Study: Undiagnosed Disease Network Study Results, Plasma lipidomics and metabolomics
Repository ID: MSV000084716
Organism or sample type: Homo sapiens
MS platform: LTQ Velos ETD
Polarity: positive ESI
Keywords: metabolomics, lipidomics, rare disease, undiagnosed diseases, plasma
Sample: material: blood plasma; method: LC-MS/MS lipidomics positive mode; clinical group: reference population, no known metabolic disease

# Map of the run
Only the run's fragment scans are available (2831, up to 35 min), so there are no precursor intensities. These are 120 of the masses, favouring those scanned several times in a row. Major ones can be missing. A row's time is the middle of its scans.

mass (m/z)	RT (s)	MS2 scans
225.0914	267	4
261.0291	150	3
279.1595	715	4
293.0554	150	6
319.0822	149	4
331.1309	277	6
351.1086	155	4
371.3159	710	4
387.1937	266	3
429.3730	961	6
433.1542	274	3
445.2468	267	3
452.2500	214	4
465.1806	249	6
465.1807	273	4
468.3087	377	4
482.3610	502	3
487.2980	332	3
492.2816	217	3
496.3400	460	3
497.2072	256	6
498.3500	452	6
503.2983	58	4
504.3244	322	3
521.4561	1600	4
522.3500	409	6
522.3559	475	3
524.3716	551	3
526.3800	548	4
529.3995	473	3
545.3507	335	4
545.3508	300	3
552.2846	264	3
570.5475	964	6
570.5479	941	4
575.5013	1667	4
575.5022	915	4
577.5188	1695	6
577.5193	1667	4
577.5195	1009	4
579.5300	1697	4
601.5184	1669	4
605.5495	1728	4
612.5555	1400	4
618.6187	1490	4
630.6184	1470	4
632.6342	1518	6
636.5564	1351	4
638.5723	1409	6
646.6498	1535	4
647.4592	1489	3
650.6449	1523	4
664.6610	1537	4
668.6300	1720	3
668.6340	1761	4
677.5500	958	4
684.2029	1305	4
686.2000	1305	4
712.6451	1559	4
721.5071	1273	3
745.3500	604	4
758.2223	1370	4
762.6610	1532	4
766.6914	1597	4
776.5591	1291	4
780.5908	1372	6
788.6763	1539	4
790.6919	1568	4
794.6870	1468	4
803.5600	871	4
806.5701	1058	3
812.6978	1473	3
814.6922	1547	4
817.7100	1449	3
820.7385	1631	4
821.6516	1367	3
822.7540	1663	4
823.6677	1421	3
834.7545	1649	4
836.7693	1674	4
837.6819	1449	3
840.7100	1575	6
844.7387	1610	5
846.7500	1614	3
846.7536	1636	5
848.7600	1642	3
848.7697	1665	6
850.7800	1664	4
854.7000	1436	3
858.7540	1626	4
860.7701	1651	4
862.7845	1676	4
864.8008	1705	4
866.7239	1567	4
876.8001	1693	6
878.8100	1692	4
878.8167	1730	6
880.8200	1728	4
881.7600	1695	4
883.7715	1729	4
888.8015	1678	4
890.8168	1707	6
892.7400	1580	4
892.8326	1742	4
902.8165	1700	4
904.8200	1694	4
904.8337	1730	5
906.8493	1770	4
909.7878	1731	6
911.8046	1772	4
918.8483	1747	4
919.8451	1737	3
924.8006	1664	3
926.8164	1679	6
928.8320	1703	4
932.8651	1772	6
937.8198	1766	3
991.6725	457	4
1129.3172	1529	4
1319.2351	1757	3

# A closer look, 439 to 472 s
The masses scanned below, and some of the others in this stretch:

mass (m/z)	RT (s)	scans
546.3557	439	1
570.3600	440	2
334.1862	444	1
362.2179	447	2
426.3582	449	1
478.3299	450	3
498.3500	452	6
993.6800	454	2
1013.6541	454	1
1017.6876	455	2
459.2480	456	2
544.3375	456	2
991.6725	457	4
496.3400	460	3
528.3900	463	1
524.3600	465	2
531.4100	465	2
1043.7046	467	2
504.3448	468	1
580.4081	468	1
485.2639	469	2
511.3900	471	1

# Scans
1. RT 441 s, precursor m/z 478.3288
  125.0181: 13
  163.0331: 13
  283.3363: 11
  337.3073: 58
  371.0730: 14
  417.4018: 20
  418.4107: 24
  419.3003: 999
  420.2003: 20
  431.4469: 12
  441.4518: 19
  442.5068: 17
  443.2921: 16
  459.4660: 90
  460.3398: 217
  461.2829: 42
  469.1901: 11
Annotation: The ion is C24H49NO6P+. A better scan would help confirm this.

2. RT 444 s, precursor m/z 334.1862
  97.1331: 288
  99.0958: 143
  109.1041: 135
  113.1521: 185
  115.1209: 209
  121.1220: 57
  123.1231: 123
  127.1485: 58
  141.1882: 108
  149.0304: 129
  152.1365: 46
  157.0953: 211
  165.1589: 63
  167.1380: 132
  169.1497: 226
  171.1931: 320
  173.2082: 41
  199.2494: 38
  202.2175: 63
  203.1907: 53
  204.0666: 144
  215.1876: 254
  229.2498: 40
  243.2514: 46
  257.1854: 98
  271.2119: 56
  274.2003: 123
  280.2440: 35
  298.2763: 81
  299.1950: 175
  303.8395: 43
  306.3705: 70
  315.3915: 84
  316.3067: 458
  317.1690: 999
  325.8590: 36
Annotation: The ion is C15H28NO7+. A better scan would help confirm this. Some main peaks are unassigned, so the spectrum may be mixed.

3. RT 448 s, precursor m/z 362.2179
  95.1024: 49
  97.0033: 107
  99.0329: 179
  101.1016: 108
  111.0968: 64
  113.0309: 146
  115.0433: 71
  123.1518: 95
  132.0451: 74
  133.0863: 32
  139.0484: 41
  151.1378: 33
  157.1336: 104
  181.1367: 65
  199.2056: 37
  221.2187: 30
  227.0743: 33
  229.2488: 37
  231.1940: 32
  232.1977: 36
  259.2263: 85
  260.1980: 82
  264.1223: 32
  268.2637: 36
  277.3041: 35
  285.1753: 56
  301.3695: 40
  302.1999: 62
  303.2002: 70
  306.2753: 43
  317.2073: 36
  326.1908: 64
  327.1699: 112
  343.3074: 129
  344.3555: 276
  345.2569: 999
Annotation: The ion is C17H32NO7+. A better scan would help confirm this. Some main peaks are unassigned, so the spectrum may be mixed.

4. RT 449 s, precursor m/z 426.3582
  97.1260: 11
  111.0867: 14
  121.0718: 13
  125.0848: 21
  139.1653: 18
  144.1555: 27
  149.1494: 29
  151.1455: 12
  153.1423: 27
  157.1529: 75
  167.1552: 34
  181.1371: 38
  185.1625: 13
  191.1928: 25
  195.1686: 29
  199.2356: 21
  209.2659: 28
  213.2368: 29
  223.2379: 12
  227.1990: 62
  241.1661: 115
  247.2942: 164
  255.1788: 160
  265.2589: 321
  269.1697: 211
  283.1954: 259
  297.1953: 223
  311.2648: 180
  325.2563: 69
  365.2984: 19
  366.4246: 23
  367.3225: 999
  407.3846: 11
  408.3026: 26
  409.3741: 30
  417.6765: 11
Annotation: Ion formula probably C25H48NO4+.

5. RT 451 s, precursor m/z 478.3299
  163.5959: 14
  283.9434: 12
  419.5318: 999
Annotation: The ion is C24H49NO6P+. A better scan would help confirm this. Some main peaks are unassigned, so the spectrum may be mixed.

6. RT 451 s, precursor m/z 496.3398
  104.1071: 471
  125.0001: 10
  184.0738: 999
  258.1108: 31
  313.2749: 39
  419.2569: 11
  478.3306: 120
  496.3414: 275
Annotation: Fragments are those of a lysophosphatidylcholine. Mass fits LPC 16:0, C24H50NO7P, as [M+H]+. The spectrum gives chain length, not branching or attachment site.
Annotated peaks: m/z 104.1071 C5H14NO+ | m/z 184.0738 C5H15NO4P+ | m/z 478.3306 C24H49NO6P+ | m/z 496.3414 C24H51NO7P+ precursor

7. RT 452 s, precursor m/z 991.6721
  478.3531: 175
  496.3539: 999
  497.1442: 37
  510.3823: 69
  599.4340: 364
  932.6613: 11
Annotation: Comes out with scan 6, and the two masses fit one molecule, C24H50NO7P, as [M+H]+ there and [2M+H]+ here. The ion is then C48H101N2O14P2+.
Annotated peaks: m/z 478.3531 C28H48NO5+ | m/z 496.3539 C28H51NO4P+ | m/z 599.4340 C29H65N2O6P2+

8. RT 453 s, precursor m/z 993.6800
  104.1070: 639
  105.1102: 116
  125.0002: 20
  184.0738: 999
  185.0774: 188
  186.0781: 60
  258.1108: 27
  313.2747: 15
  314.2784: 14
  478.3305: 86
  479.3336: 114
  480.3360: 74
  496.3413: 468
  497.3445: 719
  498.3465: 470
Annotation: Ion formula probably C48H101N2O14P2+. What was isolated is the M+2 isotope of that ion. Estimated probability 0.87.

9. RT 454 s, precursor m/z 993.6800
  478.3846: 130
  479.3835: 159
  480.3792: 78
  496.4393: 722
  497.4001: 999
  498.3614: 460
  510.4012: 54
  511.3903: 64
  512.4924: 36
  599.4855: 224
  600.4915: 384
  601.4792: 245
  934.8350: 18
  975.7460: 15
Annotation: Ion formula probably C48H101N2O14P2+. What was isolated is the M+2 isotope of that ion. Estimated probability 0.89.

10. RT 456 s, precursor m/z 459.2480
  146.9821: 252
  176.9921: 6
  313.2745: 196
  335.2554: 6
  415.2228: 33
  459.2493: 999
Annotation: [M+Na]+ of C21H41O7P; a weak lead is C=COP(=O)(O)OCC(O)COC(=O)CCCCCCCCCCCCCCC or something close to it. Estimated probability 0.51.
Candidates for C21H41O7P [M+Na]+, with the chance of each: C=COP(=O)(O)OCC(O)COC(=O)CCCCCCCCCCCCCCC 25% | CCCCCCCCCCCCCCCC(=O)OCC(O)COP1(=O)OCCO1 (in silico) 10% | other 65%
Annotated peaks: m/z 146.9821 C2H5NaO4P+ | m/z 313.2745 C19H37O3+ | m/z 415.2228 C19H37NaO6P+ | m/z 459.2493 C21H41NaO7P+ precursor

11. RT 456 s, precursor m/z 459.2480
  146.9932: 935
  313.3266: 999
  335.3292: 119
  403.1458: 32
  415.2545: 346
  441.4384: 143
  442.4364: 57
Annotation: Ion formula probably C21H41NaO7P+. A better scan would help confirm this.

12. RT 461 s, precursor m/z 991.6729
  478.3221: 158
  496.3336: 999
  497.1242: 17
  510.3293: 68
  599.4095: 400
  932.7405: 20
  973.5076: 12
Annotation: Elutes with scan 6, and the two masses fit one molecule, C24H50NO7P, as [M+H]+ there and [2M+H]+ here. That would make the ion C48H101N2O14P2+.
Annotated peaks: m/z 599.4095 C28H59N2O11+

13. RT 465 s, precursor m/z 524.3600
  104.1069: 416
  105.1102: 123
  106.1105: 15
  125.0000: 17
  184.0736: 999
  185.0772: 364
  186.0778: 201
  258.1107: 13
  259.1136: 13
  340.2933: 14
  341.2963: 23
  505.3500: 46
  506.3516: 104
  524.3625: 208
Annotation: Ion formula probably C26H53NO7P+. What was isolated is the M+2 isotope of that ion. Estimated probability 0.77.

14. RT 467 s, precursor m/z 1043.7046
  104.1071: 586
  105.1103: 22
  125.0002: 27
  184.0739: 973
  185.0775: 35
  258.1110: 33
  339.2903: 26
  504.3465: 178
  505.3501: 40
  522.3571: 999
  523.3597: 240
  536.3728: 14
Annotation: The ion is C52H105N2O14P2+. Estimated probability 0.99.
Annotated peaks: m/z 104.1071 C5H14NO+ | m/z 184.0739 C5H15NO4P+

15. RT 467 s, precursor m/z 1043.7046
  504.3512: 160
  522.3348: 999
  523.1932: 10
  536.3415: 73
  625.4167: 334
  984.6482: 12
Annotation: Ion formula probably C52H105N2O14P2+. A better scan would help confirm this. Some main peaks are unassigned, so the spectrum may be mixed.

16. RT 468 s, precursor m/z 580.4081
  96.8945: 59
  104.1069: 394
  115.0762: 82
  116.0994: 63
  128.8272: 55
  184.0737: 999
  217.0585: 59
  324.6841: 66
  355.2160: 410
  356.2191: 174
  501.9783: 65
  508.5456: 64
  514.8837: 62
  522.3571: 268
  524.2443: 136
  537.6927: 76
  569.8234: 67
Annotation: Ion formula probably C28H59N3O7P+. A better scan would help confirm this. Estimated probability 0.72.
Annotated peaks: m/z 104.1069 C5H14NO+ | m/z 115.0762 C6H11O2+ | m/z 184.0737 C5H15NO4P+ | m/z 217.0585 C4H14N2O6P+ | m/z 522.3571 C26H53NO7P+

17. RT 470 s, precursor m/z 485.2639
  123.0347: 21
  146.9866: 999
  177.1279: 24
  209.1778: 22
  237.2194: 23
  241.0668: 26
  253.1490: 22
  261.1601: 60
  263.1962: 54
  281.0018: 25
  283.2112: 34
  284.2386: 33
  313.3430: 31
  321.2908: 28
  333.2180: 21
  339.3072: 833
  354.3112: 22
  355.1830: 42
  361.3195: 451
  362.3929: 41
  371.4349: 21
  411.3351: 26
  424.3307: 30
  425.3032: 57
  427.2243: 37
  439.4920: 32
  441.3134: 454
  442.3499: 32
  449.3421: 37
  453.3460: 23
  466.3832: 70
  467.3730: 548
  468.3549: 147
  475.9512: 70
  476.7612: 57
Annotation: The ion is C23H43NaO7P+. A better scan would help confirm this.

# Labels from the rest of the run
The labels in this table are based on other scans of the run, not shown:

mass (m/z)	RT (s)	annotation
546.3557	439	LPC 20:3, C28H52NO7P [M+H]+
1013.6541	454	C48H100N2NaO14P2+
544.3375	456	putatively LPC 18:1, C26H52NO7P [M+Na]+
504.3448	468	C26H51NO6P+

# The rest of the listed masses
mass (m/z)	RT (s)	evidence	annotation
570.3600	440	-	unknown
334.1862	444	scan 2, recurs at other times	probably C15H28NO7+ (the spectrum may be mixed) (perhaps background, or a peak's tail)
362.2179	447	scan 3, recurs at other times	probably C17H32NO7+ (the spectrum may be mixed) (perhaps background, or a peak's tail)
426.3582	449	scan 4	tentatively C25H48NO4+
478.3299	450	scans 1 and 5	probably C24H49NO6P+
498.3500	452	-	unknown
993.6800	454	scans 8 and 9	perhaps an isotope peak of C48H101N2O14P2+
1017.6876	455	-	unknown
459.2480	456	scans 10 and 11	tentatively C=COP(=O)(O)OCC(O)COC(=O)CCCCCCCCCCCCCCC or an isomer, C21H41O7P [M+Na]+
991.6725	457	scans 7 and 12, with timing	probably [2M+H]+ of the molecule that gives 496.3400 (LPC 16:0)
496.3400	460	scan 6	LPC 16:0, C24H50NO7P [M+H]+
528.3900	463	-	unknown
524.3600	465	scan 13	perhaps an isotope peak of C26H53NO7P+
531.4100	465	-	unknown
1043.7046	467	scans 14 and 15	C52H105N2O14P2+
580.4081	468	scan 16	tentatively C28H59N3O7P+
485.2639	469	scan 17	probably C23H43NaO7P+
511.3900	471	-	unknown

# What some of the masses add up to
- At 460 s, 2 masses probably come from one molecule, LPC 16:0 (C24H50NO7P): 496.3400 [M+H]+ and 991.6725 [2M+H]+.